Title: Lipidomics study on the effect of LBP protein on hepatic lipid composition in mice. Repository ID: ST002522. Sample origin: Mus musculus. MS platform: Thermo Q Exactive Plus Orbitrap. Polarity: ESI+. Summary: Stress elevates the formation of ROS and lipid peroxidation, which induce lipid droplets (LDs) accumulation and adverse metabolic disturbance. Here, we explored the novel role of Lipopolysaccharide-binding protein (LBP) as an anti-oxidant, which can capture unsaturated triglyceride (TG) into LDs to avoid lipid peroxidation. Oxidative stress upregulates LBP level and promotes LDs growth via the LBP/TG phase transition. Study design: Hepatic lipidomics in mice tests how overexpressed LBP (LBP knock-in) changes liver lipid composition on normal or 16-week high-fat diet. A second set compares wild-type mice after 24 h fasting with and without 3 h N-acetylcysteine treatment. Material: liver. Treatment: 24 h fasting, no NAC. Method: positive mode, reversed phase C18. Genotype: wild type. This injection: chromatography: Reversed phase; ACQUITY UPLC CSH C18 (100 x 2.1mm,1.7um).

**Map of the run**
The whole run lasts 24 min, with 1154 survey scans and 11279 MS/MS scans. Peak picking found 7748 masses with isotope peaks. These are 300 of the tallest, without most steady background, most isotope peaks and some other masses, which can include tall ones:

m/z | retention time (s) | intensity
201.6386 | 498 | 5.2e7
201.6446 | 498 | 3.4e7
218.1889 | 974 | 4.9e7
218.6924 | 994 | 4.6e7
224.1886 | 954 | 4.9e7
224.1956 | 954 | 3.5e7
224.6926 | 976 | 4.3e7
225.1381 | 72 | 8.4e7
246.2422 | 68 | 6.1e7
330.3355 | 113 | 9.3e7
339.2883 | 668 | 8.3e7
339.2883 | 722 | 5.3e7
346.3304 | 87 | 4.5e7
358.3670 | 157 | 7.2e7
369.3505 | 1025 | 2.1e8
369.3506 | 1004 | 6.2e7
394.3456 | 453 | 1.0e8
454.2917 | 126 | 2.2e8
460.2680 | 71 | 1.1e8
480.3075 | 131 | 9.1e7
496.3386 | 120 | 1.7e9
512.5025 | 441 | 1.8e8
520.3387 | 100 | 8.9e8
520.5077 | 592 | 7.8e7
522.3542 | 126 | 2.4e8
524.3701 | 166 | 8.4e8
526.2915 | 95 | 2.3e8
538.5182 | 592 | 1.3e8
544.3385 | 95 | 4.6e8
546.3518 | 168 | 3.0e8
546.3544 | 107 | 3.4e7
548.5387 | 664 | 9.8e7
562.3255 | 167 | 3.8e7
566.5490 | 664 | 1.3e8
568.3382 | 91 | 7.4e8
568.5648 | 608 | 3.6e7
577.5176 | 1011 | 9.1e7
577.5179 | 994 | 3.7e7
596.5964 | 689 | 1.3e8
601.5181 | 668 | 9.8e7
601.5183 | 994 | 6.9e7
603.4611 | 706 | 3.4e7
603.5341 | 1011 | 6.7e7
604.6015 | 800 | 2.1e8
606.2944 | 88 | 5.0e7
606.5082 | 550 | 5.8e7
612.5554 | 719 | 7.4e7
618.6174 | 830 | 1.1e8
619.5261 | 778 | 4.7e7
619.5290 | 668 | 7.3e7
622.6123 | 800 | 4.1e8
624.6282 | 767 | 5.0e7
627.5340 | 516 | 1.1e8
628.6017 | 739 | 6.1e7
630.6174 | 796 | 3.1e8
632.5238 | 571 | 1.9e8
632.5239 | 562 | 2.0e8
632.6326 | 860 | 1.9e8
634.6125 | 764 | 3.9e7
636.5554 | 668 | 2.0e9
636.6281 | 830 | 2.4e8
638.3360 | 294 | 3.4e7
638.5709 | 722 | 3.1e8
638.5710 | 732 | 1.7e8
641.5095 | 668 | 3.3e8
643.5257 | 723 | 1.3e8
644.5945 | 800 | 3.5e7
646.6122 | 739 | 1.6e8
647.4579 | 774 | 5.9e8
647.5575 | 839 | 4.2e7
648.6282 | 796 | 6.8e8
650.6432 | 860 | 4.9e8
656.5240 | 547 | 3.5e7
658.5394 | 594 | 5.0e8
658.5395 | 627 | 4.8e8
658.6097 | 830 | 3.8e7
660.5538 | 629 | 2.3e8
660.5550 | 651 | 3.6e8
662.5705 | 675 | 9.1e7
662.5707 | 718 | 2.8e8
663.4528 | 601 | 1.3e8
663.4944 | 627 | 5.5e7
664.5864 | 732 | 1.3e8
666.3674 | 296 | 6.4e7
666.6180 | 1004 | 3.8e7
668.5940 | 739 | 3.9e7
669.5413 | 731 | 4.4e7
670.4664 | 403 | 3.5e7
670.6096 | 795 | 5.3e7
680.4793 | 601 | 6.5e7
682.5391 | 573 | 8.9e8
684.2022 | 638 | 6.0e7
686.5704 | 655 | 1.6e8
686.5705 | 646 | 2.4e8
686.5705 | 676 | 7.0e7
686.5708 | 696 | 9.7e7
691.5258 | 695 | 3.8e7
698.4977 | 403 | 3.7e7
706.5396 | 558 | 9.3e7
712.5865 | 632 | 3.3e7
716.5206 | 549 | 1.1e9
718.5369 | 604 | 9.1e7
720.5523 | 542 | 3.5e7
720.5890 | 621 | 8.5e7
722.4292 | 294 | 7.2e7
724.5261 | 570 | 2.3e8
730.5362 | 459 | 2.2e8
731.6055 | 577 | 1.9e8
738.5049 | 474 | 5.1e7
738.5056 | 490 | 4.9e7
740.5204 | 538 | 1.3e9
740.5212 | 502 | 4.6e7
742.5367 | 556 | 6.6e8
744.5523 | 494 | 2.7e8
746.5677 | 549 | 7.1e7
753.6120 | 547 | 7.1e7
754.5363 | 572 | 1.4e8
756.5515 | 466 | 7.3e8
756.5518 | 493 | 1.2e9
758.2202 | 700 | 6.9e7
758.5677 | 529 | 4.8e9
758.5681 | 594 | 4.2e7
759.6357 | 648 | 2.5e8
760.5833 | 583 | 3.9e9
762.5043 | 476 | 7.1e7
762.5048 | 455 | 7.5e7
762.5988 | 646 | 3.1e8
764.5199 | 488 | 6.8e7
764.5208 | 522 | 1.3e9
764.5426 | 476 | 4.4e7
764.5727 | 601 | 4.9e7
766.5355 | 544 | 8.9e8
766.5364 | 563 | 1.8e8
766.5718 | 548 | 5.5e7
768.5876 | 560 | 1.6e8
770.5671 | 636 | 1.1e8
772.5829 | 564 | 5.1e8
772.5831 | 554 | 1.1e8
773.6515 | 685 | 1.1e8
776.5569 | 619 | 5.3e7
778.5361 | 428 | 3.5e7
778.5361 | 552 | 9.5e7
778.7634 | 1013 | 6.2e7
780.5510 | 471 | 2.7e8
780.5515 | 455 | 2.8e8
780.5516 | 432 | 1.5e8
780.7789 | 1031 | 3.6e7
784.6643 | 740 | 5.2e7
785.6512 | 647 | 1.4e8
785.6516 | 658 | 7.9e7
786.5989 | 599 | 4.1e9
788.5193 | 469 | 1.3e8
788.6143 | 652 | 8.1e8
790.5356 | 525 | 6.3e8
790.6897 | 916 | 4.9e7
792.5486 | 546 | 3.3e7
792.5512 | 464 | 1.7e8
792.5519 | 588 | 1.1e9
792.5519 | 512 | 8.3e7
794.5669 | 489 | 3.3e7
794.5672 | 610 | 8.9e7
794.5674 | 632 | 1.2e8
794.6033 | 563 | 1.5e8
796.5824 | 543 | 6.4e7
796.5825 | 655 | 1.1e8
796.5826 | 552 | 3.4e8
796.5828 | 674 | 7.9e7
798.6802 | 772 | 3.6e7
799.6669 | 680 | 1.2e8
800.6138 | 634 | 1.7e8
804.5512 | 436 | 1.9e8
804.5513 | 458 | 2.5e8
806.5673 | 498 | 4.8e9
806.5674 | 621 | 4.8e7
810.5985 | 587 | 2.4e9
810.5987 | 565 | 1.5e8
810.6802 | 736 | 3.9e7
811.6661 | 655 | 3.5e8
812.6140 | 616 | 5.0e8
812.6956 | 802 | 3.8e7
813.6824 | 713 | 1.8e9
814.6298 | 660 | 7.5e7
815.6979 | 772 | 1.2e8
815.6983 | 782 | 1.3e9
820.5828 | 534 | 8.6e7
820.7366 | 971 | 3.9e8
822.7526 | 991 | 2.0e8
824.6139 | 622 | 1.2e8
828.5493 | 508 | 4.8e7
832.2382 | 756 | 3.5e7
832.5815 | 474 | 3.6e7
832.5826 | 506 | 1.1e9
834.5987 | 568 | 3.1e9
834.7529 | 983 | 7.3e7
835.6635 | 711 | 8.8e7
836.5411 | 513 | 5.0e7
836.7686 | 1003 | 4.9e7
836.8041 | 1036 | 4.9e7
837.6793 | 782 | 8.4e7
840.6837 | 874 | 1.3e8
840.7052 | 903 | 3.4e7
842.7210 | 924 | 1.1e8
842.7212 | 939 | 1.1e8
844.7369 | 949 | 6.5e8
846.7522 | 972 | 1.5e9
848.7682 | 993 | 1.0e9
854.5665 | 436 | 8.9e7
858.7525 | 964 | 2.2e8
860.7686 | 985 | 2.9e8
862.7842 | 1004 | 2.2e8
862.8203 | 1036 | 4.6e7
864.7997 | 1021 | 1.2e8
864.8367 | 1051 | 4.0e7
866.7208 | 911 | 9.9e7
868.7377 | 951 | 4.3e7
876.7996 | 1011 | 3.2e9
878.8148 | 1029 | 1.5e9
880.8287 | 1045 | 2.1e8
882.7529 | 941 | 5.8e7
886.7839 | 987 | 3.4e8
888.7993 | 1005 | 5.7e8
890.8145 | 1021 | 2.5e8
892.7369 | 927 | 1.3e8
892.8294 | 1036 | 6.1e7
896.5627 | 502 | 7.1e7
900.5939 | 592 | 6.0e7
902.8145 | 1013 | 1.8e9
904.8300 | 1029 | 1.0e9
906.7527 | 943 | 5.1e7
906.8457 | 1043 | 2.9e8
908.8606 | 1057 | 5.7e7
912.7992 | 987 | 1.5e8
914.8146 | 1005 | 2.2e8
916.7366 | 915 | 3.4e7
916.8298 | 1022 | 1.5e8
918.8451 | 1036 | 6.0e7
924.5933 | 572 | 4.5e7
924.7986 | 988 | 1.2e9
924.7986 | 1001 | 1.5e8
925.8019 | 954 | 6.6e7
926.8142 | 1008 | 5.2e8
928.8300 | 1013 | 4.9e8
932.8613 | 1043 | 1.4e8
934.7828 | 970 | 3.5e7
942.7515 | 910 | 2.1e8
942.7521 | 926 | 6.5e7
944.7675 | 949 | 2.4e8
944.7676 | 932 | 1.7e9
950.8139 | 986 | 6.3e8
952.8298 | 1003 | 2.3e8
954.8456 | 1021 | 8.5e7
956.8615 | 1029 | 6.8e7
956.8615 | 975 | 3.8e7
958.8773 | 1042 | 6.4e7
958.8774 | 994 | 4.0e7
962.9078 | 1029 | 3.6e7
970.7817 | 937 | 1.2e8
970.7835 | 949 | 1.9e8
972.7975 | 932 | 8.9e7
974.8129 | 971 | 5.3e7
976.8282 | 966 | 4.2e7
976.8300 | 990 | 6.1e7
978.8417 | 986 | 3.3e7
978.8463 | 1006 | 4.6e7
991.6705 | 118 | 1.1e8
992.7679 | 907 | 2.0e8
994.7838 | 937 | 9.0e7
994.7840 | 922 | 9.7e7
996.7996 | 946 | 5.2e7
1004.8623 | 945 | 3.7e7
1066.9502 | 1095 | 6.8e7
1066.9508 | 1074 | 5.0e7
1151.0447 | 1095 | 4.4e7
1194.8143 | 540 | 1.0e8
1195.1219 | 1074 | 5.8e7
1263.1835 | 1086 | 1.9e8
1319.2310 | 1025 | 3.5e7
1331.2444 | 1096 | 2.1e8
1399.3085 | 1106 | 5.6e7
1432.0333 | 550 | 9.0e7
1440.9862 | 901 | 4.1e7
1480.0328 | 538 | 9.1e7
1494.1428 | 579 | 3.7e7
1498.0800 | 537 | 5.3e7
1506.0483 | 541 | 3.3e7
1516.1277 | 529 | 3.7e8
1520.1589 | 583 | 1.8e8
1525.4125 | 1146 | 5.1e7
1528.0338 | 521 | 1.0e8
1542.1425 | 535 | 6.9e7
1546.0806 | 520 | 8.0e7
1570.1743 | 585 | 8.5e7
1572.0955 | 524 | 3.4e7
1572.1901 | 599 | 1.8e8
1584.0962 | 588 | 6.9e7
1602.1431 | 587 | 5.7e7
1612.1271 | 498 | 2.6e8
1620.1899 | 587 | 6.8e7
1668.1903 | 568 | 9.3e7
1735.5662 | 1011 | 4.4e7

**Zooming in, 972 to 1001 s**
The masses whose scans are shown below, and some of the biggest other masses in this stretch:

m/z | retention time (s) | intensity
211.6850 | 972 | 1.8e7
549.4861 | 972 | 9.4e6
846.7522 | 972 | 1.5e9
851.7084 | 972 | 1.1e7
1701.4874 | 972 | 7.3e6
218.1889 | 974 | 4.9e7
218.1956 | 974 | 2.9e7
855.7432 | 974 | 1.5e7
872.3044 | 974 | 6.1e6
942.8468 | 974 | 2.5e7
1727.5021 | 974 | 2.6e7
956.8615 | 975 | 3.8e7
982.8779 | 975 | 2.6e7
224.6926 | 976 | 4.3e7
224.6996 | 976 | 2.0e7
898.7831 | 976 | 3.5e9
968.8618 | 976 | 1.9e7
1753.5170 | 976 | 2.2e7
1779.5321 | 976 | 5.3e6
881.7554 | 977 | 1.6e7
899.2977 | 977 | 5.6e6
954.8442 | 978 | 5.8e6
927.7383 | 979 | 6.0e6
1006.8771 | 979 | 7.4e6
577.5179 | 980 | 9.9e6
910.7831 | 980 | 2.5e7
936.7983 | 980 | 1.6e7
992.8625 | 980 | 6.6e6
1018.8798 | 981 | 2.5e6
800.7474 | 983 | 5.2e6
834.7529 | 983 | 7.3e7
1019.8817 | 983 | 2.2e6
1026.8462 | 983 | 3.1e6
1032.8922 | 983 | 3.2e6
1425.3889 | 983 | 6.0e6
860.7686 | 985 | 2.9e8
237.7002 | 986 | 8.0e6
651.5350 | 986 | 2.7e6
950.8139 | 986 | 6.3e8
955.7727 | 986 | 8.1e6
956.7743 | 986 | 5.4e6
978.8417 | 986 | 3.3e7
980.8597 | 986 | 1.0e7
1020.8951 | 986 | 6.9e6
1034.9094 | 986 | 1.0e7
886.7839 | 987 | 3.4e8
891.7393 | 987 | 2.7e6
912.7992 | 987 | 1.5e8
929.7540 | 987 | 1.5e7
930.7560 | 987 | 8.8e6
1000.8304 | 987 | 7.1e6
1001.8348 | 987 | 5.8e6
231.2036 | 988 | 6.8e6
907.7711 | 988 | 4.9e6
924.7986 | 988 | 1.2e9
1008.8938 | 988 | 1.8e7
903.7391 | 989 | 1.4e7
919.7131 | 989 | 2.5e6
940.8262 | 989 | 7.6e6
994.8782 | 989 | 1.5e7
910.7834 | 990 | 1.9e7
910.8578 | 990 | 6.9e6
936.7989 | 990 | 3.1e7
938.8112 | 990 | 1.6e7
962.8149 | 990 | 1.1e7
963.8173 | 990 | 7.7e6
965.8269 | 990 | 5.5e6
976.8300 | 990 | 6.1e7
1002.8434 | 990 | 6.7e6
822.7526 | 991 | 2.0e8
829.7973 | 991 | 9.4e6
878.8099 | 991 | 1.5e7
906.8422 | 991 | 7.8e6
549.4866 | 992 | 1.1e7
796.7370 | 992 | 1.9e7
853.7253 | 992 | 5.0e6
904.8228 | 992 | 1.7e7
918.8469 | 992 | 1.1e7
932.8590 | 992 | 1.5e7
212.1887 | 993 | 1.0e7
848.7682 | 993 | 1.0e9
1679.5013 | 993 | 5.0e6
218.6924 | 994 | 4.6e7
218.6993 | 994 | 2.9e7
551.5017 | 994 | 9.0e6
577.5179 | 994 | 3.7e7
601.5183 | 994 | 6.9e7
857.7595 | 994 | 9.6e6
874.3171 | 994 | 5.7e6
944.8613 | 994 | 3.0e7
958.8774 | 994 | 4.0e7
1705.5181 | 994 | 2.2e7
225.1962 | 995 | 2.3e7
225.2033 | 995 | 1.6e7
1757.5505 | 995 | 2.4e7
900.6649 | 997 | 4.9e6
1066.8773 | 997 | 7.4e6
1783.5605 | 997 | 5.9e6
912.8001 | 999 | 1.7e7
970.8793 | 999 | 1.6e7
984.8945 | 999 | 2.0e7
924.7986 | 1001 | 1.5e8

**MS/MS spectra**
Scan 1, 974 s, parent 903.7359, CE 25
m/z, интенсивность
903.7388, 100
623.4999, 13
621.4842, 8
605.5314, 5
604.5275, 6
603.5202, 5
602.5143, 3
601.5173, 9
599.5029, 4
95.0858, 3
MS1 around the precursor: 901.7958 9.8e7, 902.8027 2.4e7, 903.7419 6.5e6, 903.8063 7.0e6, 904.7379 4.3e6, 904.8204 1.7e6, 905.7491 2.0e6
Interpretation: Ion C57H100NaO6+, likely [M+Na]+ of C57H100O6; structure open. Class: Glycerolipids. The spectrum may be mixed.
Peak formulas, by exact mass:
  903.7388: precursor
  623.4999: C39H68NaO4+
  621.4842: C39H66NaO4+
  605.5314: C42H69O2+
  95.0858: C7H11+

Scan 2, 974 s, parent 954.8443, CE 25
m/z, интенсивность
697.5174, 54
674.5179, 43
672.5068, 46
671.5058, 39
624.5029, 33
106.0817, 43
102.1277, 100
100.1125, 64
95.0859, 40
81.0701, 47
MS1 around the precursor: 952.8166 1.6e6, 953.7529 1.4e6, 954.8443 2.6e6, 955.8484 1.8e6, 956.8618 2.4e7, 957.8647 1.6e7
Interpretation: Tentative composition C61H112NO6+. Class: Glycerolipids.
Peak formulas, by exact mass:
  95.0859: C7H11+
  81.0701: C6H9+

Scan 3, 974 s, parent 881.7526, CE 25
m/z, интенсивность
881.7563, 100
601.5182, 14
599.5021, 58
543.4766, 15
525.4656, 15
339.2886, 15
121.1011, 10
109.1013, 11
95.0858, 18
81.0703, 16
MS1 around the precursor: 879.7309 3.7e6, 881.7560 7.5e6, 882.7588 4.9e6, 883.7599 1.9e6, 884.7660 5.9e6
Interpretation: Ion C57H101O6+, likely [M+H]+ of C57H100O6; structure open. Class: Glycerolipids.
Peak formulas, by exact mass:
  881.7563: precursor
  601.5182: C39H69O4+
  599.5021: C39H67O4+
  543.4766: C36H63O3+
  525.4656: C36H61O2+
  339.2886: C21H39O3+
  121.1011: C9H13+
  109.1013: C8H13+
  95.0858: C7H11+
  81.0703: C6H9+

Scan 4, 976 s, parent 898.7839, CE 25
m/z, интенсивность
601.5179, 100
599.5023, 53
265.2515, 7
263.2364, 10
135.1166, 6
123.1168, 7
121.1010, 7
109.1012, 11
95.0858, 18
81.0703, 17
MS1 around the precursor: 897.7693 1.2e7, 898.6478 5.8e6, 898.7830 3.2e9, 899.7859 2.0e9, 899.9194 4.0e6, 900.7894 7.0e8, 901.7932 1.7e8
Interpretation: Elutes with scan 3, and together they fit one molecule, C57H100O6, as [M+H]+ there and [M+NH4]+ here. Level 3: TG 54:5 | C57H100O6 | [M+NH4]+.
Peak formulas, by exact mass:
  601.5179: C39H69O4+
  599.5023: C39H67O4+
  263.2364: C18H31O+
  135.1166: C10H15+
  123.1168: C9H15+
  121.1010: C9H13+
  109.1012: C8H13+
  95.0858: C7H11+
  81.0703: C6H9+

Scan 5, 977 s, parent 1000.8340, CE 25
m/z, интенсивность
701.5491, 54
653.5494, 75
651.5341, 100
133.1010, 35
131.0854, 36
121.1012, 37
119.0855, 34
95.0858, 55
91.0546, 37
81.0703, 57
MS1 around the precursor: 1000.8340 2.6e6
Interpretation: [M+NH4]+ of TG 62:10, C65H106O6 (rule-based lipid annotation).
Peak formulas, by exact mass:
  701.5491: C47H73O4+
  653.5494: C43H73O4+
  651.5341: C43H71O4+
  133.1010: C10H13+
  131.0854: C10H11+
  121.1012: C9H13+
  119.0855: C9H11+
  95.0858: C7H11+
  91.0546: C7H7+
  81.0703: C6H9+

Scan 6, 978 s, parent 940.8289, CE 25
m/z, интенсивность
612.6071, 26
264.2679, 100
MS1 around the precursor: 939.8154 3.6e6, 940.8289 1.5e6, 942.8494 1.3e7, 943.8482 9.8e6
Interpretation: Tentative composition C60H110NO6+. A better scan would help confirm this.
Peak formulas, by exact mass:
  612.6071: C42H78NO+
  264.2679: C18H34N+

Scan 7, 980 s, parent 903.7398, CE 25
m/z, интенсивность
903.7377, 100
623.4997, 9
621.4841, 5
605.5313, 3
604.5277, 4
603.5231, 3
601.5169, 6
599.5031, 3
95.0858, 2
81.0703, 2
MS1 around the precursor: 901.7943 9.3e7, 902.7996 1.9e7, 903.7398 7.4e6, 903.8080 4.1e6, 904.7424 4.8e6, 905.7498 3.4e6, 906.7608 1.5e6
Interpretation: Tentative composition C57H100NaO6+.
Peak formulas, by exact mass:
  903.7377: precursor
  623.4997: C39H68NaO4+
  621.4841: C39H66NaO4+
  605.5313: C42H69O2+
  601.5169: C37H70NaO4+
  95.0858: C7H11+
  81.0703: C6H9+

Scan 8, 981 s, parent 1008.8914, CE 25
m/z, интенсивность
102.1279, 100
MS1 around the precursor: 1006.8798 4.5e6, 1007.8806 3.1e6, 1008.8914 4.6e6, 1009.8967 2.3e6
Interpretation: Tentative composition C65H118NO6+. Class: Glycerolipids. A better scan would help confirm this.

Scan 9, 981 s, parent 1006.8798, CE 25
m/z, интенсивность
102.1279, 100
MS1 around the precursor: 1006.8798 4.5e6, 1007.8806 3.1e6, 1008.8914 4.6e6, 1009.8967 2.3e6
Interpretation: Tentative composition C65H116NO6+. A better scan would help confirm this.
Peak formulas, by exact mass:
  102.1279: C6H16N+

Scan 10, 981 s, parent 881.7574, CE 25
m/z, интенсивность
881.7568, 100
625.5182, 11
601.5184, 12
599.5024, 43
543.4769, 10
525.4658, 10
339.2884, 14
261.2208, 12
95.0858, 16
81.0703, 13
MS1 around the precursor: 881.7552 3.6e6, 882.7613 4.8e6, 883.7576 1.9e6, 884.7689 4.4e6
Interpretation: Appears at about the same time as scan 4, and together they fit one molecule, C57H100O6, as [M+NH4]+ there and [M+H]+ here. From this scan alone: Fragments with one fitting formula: 95.0858 C7H11+, 81.0703 C6H9+.

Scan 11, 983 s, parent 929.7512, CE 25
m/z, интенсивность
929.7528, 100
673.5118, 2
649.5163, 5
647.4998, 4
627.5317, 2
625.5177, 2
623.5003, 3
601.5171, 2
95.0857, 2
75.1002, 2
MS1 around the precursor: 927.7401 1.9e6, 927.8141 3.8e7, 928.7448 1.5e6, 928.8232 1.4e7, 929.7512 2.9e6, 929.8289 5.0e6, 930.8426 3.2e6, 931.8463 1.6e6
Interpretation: Tentative composition C59H102NaO6+. The spectrum may be mixed.
Peak formulas, by exact mass:
  929.7528: precursor
  649.5163: C41H70NaO4+
  647.4998: C41H68NaO4+
  627.5317: C39H72NaO4+
  623.5003: C39H68NaO4+
  601.5171: C37H70NaO4+
  95.0857: C7H11+

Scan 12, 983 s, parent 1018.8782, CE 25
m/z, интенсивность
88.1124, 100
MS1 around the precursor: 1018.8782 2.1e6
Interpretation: Tentative composition C66H116NO6+. Class: Glycerolipids.

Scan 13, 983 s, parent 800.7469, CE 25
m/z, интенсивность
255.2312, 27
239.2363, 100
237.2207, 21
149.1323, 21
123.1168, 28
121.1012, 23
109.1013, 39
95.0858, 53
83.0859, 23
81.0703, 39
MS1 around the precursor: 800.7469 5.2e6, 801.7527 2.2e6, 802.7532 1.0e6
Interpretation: Fragments with one fitting formula: 149.1323 C11H17+, 123.1168 C9H15+, 121.1012 C9H13+, 109.1013 C8H13+, 95.0858 C7H11+, 83.0859 C6H11+, 81.0703 C6H9+.

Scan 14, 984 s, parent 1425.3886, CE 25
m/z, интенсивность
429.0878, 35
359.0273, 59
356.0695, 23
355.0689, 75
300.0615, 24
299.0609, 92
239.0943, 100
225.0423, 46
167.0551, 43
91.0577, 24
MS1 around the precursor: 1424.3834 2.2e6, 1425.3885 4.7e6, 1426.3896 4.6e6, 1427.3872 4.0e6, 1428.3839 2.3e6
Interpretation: Likely siloxane background ion.

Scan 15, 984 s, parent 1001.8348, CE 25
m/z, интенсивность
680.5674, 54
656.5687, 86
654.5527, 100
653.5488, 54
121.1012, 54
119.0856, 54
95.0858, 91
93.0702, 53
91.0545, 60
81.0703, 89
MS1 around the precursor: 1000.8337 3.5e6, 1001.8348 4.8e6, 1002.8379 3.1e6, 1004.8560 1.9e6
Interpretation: Composition C65H110NO6+; not identified further. Class: Glycerolipids. The selected precursor is its M+1 isotope peak.

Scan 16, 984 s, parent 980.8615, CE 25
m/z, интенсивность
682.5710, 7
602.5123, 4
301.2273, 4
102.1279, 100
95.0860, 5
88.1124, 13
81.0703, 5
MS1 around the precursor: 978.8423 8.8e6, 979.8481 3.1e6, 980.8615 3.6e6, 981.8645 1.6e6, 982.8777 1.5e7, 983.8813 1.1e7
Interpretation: Tentative composition C63H114NO6+. Class: Glycerolipids. A better scan would help confirm this.
Peak formulas, by exact mass:
  95.0860: C7H11+
  81.0703: C6H9+

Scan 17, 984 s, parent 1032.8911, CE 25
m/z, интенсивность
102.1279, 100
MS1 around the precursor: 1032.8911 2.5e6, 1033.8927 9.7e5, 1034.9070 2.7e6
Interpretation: Tentative composition C67H118NO6+. Class: Glycerolipids.

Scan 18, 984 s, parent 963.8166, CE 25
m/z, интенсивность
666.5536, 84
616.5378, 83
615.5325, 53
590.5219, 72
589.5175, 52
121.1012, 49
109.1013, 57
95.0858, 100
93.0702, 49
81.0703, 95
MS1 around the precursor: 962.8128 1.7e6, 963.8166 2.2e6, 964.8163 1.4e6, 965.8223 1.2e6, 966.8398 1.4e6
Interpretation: Composition C62H108NO6+; not identified further. Class: Glycerolipids. The selected precursor is its M+1 isotope peak.

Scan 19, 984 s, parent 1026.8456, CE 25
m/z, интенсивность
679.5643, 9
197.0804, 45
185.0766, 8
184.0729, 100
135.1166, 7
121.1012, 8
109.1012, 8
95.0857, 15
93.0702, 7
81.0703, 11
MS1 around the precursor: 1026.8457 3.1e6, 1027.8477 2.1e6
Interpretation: Fragments with one fitting formula: 135.1166 C10H15+, 121.1012 C9H13+, 109.1012 C8H13+, 95.0857 C7H11+, 93.0702 C7H9+, 81.0703 C6H9+.

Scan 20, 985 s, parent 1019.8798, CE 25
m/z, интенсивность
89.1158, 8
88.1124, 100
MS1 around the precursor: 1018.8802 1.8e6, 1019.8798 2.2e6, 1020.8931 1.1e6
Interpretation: Tentative composition C66H116NO6+. The selected precursor is its M+1 isotope peak.

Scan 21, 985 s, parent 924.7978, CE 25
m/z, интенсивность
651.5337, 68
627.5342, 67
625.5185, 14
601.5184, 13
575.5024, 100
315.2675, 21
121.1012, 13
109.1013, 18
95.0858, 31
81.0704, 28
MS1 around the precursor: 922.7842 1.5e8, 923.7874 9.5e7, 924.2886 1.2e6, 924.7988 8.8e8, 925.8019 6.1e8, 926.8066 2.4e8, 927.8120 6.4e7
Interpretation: Appears at about the same time as scan 11, and together they fit one molecule, C59H102O6, as [M+Na]+ there and [M+NH4]+ here. Level 3: TG 56:6 | C59H102O6 | [M+NH4]+.
Peak formulas, by exact mass:
  651.5337: C43H71O4+
  627.5342: C41H71O4+
  625.5185: C41H69O4+
  601.5184: C39H69O4+
  575.5024: C37H67O4+
  315.2675: C22H35O+
  121.1012: C9H13+
  109.1013: C8H13+
  95.0858: C7H11+
  81.0704: C6H9+

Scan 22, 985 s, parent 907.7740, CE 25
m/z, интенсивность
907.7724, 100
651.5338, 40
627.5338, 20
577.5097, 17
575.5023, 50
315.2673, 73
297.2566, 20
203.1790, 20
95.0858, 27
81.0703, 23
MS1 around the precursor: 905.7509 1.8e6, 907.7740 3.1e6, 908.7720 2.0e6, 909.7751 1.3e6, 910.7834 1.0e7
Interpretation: Comes out with scan 21, and the two masses fit one molecule, C59H102O6, as [M+NH4]+ there and [M+H]+ here. So this ion is probably C59H103O6+.
Peak formulas, by exact mass:
  907.7724: precursor
  651.5338: C43H71O4+
  627.5338: C41H71O4+
  575.5023: C37H67O4+
  315.2673: C22H35O+
  203.1790: C15H23+
  95.0858: C7H11+
  81.0703: C6H9+

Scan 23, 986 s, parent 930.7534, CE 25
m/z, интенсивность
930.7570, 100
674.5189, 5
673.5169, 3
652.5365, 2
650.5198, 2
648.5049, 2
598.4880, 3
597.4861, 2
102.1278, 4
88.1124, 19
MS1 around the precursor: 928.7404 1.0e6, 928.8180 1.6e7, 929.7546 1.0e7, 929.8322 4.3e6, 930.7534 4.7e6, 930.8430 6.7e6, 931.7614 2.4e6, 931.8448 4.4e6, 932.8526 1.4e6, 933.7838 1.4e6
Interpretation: Tentative composition C58H101NNaO6+. This ion alone may not settle the call. The spectrum may be mixed.
Peak formulas, by exact mass:
  930.7570: precursor
  673.5169: C43H70NaO4+
  102.1278: C6H16N+
  88.1124: C5H14N+

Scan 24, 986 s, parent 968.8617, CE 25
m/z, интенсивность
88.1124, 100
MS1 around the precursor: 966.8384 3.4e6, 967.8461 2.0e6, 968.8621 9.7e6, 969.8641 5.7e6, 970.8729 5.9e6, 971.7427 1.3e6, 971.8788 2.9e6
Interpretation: Tentative composition C62H114NO6+. A better scan would help confirm this.

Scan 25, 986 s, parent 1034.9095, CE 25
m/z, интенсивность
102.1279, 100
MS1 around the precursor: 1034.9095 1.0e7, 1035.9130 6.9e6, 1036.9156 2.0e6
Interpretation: Tentative composition C67H120NO6+. A better scan would help confirm this.

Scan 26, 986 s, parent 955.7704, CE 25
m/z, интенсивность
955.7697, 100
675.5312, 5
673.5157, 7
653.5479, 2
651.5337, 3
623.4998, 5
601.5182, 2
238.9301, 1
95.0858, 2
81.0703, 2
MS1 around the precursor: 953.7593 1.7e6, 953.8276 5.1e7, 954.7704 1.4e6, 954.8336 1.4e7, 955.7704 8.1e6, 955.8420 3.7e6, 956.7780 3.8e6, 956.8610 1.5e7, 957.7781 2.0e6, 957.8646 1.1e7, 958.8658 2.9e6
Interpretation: Ion C61H104NaO6+, likely [M+Na]+ of C61H104O6; structure open. Class: Glycerolipids.
Peak formulas, by exact mass:
  955.7697: precursor
  675.5312: C43H72NaO4+
  673.5157: C43H70NaO4+
  653.5479: C41H74NaO4+
  623.4998: C39H68NaO4+
  95.0858: C7H11+
  81.0703: C6H9+

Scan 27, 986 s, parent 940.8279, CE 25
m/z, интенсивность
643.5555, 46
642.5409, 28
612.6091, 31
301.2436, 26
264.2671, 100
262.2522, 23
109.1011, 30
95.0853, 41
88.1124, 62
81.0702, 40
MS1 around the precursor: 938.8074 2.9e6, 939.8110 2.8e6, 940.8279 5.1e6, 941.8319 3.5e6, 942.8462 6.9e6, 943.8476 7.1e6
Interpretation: Tentative composition C60H110NO6+.
Peak formulas, by exact mass:
  643.5555: C41H73NO4+•
  612.6091: C42H78NO+
  262.2522: C18H32N+
  109.1011: C8H13+
  95.0853: C7H11+
  81.0702: C6H9+

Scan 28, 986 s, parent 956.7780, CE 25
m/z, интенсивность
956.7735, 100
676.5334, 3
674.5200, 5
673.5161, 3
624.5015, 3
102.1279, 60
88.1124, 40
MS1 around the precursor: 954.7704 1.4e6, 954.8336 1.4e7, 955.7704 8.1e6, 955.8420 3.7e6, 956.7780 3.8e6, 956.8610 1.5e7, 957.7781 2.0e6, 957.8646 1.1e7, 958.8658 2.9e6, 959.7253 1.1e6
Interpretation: Tentative composition C61H104NaO6+. The selected precursor is its M+1 isotope peak. The spectrum may be mixed.

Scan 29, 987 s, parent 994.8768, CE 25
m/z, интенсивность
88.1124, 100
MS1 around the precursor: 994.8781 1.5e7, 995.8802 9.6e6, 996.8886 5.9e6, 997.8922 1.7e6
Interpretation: Tentative composition C64H116NO6+. A better scan would help confirm this.

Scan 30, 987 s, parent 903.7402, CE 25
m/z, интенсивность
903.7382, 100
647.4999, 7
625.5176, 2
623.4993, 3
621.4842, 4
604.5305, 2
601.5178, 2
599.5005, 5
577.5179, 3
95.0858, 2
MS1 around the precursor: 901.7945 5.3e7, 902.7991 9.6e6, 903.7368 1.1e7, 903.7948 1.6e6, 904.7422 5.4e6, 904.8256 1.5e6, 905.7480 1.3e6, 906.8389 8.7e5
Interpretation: Tentative composition C57H100NaO6+.
Peak formulas, by exact mass:
  903.7382: precursor
  647.4999: C41H68NaO4+
  623.4993: C39H68NaO4+
  621.4842: C39H66NaO4+
  599.5005: C37H68NaO4+
  95.0858: C7H11+

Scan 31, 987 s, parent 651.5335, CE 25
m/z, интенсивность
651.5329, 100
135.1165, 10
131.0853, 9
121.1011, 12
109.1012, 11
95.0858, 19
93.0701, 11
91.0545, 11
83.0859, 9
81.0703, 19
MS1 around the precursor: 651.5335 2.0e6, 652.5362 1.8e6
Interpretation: Ion C43H71O4+, likely [M+H-H2O]+ of C43H72O5; structure open.
Peak formulas, by exact mass:
  651.5329: precursor
  135.1165: C10H15+
  131.0853: C10H11+
  121.1011: C9H13+
  109.1012: C8H13+
  95.0858: C7H11+
  93.0701: C7H9+
  91.0545: C7H7+
  83.0859: C6H11+
  81.0703: C6H9+

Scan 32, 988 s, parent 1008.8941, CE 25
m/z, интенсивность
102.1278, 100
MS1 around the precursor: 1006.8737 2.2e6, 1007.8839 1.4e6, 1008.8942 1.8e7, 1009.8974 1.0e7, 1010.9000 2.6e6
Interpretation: Tentative composition C65H118NO6+. Class: Glycerolipids. A better scan would help confirm this.

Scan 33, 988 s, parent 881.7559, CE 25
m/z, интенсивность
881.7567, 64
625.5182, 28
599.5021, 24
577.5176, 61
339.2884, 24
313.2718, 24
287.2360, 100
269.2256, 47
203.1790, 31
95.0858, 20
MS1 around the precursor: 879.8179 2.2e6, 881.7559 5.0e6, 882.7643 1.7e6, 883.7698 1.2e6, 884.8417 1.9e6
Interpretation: This mass peaks at the same time as that of scan 4, and the two masses fit one molecule, C57H100O6, as [M+NH4]+ there and [M+H]+ here. So this ion is probably C57H101O6+.
Peak formulas, by exact mass:
  881.7567: precursor
  625.5182: C41H69O4+
  599.5021: C39H67O4+
  577.5176: C37H69O4+
  339.2884: C21H39O3+
  269.2256: C20H29+
  203.1790: C15H23+
  95.0858: C7H11+

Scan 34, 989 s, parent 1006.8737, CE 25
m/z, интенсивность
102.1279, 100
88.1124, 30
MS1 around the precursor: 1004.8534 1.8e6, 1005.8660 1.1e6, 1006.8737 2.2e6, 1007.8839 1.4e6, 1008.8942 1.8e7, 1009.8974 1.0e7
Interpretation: Tentative composition C65H116NO6+.

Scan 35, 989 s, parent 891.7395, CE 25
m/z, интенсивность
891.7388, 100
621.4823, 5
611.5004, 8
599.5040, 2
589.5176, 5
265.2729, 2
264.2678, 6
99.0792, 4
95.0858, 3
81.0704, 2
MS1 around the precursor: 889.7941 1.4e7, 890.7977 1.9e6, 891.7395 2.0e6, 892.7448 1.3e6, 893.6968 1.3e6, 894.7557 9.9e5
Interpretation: Ion C56H100NaO6+, likely [M+Na]+ of C56H100O6; structure open. Class: Glycerolipids.
Peak formulas, by exact mass:
  891.7388: precursor
  611.5004: C38H68NaO4+
  95.0858: C7H11+
  81.0704: C6H9+

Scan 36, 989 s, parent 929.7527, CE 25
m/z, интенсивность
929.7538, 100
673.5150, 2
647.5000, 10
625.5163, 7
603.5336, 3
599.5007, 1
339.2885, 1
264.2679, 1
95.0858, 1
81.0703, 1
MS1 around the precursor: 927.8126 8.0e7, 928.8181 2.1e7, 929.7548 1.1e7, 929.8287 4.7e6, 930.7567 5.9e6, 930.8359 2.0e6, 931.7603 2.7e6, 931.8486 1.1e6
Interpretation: Comes out with scan 21, and the two masses fit one molecule, C59H102O6, as [M+NH4]+ there and [M+Na]+ here. So this ion is probably C59H102NaO6+.
Peak formulas, by exact mass:
  929.7538: precursor
  673.5150: C43H70NaO4+
  647.5000: C41H68NaO4+
  625.5163: C39H70NaO4+
  599.5007: C37H68NaO4+
  95.0858: C7H11+
  81.0703: C6H9+

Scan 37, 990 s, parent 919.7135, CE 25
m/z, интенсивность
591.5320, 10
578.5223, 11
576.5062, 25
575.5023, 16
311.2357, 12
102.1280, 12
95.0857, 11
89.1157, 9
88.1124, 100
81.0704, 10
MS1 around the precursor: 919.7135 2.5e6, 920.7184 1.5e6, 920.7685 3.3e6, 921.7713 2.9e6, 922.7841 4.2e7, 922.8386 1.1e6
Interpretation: This mass peaks at the same time as that of scan 1, and together they fit one molecule, C57H100O6, as [M+Na]+ there and [M+K]+ here. So this ion is probably C57H100KO6+.

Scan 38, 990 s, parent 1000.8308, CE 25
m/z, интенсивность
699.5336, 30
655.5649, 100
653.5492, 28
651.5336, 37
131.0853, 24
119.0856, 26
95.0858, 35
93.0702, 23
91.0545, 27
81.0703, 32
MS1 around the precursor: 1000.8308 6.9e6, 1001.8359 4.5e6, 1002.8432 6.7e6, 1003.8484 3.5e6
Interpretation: Tentative composition C65H110NO6+.
Peak formulas, by exact mass:
  699.5336: C47H71O4+
  655.5649: C43H75O4+
  653.5492: C43H73O4+
  651.5336: C43H71O4+
  131.0853: C10H11+
  119.0856: C9H11+
  95.0858: C7H11+
  93.0702: C7H9+
  91.0545: C7H7+
  81.0703: C6H9+

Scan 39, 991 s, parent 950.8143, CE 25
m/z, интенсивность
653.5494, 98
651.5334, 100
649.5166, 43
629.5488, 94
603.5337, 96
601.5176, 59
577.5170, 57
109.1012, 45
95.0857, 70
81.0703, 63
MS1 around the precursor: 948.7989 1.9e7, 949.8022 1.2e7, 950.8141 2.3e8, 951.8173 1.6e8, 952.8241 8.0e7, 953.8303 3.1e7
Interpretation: Comes out with scan 26, and together they fit one molecule, C61H104O6, as [M+Na]+ there and [M+NH4]+ here. Going by this scan only: Tentative composition C59H109NNaO6+. This ion alone may not settle the call.
Peak formulas, by exact mass:
  651.5334: C41H72NaO4+
  649.5166: C41H70NaO4+
  577.5170: C35H70NaO4+
  109.1012: C8H13+
  95.0857: C7H11+
  81.0703: C6H9+

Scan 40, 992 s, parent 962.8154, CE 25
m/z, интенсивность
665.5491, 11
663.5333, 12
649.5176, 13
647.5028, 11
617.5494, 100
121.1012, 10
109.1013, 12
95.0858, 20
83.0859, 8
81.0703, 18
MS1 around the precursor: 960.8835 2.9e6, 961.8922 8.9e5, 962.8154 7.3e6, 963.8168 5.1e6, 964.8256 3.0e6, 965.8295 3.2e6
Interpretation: Level 3: TG 59:8 | C62H104O6 | [M+NH4]+. Sum composition; the individual chains are not resolved.
Peak formulas, by exact mass:
  665.5491: C44H73O4+
  663.5333: C44H71O4+
  649.5176: C43H69O4+
  647.5028: C43H67O4+
  617.5494: C40H73O4+
  121.1012: C9H13+
  109.1013: C8H13+
  95.0858: C7H11+
  83.0859: C6H11+
  81.0703: C6H9+

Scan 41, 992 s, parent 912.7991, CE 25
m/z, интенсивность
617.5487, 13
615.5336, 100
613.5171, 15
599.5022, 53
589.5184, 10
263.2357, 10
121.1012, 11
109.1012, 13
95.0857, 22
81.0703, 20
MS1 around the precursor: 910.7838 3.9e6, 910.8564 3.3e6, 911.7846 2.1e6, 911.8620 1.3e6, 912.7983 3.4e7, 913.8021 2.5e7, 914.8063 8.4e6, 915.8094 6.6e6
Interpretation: [M+NH4]+ of TG 55:5, C58H102O6 (rule-based lipid annotation).
Peak formulas, by exact mass:
  617.5487: C40H73O4+
  615.5336: C40H71O4+
  613.5171: C40H69O4+
  599.5022: C39H67O4+
  589.5184: C38H69O4+
  121.1012: C9H13+
  109.1012: C8H13+
  95.0857: C7H11+
  81.0703: C6H9+

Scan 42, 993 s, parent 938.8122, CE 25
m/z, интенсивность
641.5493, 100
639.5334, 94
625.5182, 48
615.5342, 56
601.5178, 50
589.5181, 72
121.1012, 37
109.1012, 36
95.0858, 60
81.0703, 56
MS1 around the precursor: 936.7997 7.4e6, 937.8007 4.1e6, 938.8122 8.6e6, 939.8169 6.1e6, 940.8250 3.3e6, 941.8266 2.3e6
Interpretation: triacylglycerol; TG 57:6; C60H104O6; [M+NH4]+. Only the total of carbons and double bonds is known.
Peak formulas, by exact mass:
  641.5493: C42H73O4+
  639.5334: C42H71O4+
  625.5182: C41H69O4+
  615.5342: C40H71O4+
  601.5178: C39H69O4+
  589.5181: C38H69O4+
  121.1012: C9H13+
  109.1012: C8H13+
  95.0858: C7H11+
  81.0703: C6H9+

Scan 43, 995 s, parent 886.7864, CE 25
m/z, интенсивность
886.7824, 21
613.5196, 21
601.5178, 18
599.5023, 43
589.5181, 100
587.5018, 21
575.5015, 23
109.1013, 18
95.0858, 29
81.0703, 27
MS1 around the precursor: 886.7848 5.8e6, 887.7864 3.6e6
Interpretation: Comes out with scan 35, and the two masses fit one molecule, C56H100O6, as [M+Na]+ there and [M+NH4]+ here. [M+NH4]+ of TG 53:4, C56H100O6 (rule-based lipid annotation).
Peak formulas, by exact mass:
  886.7824: precursor
  613.5196: C40H69O4+
  601.5178: C39H69O4+
  599.5023: C39H67O4+
  589.5181: C38H69O4+
  587.5018: C38H67O4+
  109.1013: C8H13+
  95.0858: C7H11+
  81.0703: C6H9+

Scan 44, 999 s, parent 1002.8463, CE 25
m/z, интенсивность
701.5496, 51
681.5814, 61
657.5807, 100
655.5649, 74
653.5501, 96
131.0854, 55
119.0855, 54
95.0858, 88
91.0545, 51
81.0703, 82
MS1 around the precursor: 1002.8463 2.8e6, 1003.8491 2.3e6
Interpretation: triacylglycerol; TG 62:9; C65H108O6; [M+NH4]+.
Peak formulas, by exact mass:
  701.5496: C47H73O4+
  681.5814: C45H77O4+
  657.5807: C43H77O4+
  655.5649: C43H75O4+
  653.5501: C43H73O4+
  131.0854: C10H11+
  119.0855: C9H11+
  95.0858: C7H11+
  91.0545: C7H7+
  81.0703: C6H9+

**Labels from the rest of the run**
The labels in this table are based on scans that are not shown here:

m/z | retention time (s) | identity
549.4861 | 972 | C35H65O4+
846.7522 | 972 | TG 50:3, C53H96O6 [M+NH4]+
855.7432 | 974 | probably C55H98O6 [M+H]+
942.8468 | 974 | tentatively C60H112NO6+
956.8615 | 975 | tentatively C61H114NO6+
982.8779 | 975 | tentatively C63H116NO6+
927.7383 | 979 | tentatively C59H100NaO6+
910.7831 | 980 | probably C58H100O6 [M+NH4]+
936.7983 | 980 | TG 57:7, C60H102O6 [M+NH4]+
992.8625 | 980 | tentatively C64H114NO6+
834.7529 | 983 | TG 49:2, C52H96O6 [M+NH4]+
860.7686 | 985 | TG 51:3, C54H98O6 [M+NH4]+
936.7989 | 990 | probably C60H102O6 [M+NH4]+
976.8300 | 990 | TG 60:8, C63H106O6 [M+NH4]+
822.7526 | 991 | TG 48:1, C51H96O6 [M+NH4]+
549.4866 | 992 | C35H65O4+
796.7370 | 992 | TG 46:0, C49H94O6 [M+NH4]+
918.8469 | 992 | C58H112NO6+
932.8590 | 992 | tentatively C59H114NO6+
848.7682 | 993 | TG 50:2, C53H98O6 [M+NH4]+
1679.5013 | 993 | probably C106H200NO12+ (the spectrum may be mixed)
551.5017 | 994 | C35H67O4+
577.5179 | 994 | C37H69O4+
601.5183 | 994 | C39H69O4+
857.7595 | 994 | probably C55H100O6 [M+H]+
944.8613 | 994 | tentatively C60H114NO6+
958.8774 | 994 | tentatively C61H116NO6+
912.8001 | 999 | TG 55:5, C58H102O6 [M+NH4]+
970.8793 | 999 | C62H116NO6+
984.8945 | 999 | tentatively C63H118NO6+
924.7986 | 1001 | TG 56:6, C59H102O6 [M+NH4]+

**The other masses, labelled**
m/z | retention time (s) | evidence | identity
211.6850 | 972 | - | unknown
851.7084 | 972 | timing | probably [M+Na]+ of the molecule that gives 846.7522 (TG 50:3)
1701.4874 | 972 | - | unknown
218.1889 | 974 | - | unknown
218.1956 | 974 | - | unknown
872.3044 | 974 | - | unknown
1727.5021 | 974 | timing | probably [2M+NH4]+ of the molecule that gives 855.7432 (C55H98O6)
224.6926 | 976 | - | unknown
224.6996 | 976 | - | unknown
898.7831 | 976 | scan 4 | TG 54:5, C57H100O6 [M+NH4]+
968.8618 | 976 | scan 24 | tentatively C62H114NO6+
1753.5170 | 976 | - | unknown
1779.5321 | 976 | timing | probably [2M+NH4]+ of the molecule that gives 898.7831 (TG 54:5)
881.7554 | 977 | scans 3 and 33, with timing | probably [M+H]+ of the molecule that gives 898.7831 (TG 54:5)
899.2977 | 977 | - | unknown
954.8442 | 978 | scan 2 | tentatively C61H112NO6+
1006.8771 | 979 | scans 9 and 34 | tentatively C65H116NO6+
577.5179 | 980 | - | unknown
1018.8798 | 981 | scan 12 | tentatively C66H116NO6+
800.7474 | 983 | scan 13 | unknown
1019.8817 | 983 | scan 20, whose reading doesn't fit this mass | unknown
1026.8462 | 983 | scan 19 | unknown
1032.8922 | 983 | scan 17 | tentatively C67H118NO6+
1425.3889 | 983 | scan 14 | probably a siloxane background ion
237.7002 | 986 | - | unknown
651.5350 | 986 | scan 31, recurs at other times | probably C43H72O5 [M+H-H2O]+ (perhaps background, or a peak's tail)
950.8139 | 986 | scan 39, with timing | tentatively C59H109NNaO6+, though it may just be [M+NH4]+ of the molecule that gives 955.7727 (C61H104O6)
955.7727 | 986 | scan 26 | probably C61H104O6 [M+Na]+
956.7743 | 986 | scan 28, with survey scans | probably an isotope peak of 955.7727
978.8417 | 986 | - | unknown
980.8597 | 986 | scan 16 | tentatively C63H114NO6+
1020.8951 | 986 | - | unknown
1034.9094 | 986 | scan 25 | tentatively C67H120NO6+
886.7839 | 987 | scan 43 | TG 53:4, C56H100O6 [M+NH4]+
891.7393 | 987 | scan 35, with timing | probably [M+Na]+ of the molecule that gives 886.7839 (TG 53:4)
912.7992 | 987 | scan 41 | TG 55:5, C58H102O6 [M+NH4]+
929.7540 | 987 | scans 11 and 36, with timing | probably [M+Na]+ of the molecule that gives 924.7986 (TG 56:6)
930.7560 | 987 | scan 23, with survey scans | probably an isotope peak of 929.7540, and not the ion that its scan alone suggests
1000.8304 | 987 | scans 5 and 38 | TG 62:10, C65H106O6 [M+NH4]+
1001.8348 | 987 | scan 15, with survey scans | probably an isotope peak of 1000.8304
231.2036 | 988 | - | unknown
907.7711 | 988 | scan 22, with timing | probably [M+H]+ of the molecule that gives 924.7986 (TG 56:6)
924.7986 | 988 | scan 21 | TG 56:6, C59H102O6 [M+NH4]+
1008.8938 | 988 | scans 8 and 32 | tentatively C65H118NO6+
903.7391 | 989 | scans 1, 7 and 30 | probably C57H100O6 [M+Na]+ (the spectrum may be mixed)
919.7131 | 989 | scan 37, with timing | probably [M+K]+ of the molecule that gives 903.7391 (C57H100O6)
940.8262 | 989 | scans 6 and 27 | tentatively C60H110NO6+
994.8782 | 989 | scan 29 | tentatively C64H116NO6+
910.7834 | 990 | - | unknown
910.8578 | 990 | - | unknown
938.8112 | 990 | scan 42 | TG 57:6, C60H104O6 [M+NH4]+
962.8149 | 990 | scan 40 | TG 59:8, C62H104O6 [M+NH4]+
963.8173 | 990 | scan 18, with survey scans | probably an isotope peak of 962.8149
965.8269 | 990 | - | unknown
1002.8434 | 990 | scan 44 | TG 62:9, C65H108O6 [M+NH4]+
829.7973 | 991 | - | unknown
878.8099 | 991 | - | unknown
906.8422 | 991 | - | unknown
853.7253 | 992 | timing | probably [M+Na]+ of the molecule that gives 848.7682 (TG 50:2)
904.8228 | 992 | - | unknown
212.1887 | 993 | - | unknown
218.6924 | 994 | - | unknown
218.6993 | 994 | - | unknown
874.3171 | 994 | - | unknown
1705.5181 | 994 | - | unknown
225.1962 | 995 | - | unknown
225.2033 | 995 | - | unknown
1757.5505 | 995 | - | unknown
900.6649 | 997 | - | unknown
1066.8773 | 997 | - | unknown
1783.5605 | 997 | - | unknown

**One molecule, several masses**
- At 972 s, 2 masses probably come from one molecule, TG 50:3 (C53H96O6): 846.7522 [M+NH4]+ and 851.7084 [M+Na]+.
- At 974 s, 2 masses probably come from one molecule, C55H98O6: 855.7432 [M+H]+ and 1727.5021 [2M+NH4]+.
- At 976 s, 3 masses probably come from one molecule, TG 54:5 (C57H100O6): 898.7831 [M+NH4]+, 881.7554 [M+H]+ and 1779.5321 [2M+NH4]+.
- At 987 s, 2 masses probably come from one molecule, TG 53:4 (C56H100O6): 886.7839 [M+NH4]+ and 891.7393 [M+Na]+.
- At 988 s, 3 masses probably come from one molecule, TG 56:6 (C59H102O6): 924.7986 [M+NH4]+, 907.7711 [M+H]+ and 929.7540 [M+Na]+.
- At 989 s, 2 masses probably come from one molecule, C57H100O6: 903.7391 [M+Na]+ and 919.7131 [M+K]+.
- At 993 s, 2 masses probably come from one molecule, TG 50:2 (C53H98O6): 848.7682 [M+NH4]+ and 853.7253 [M+Na]+.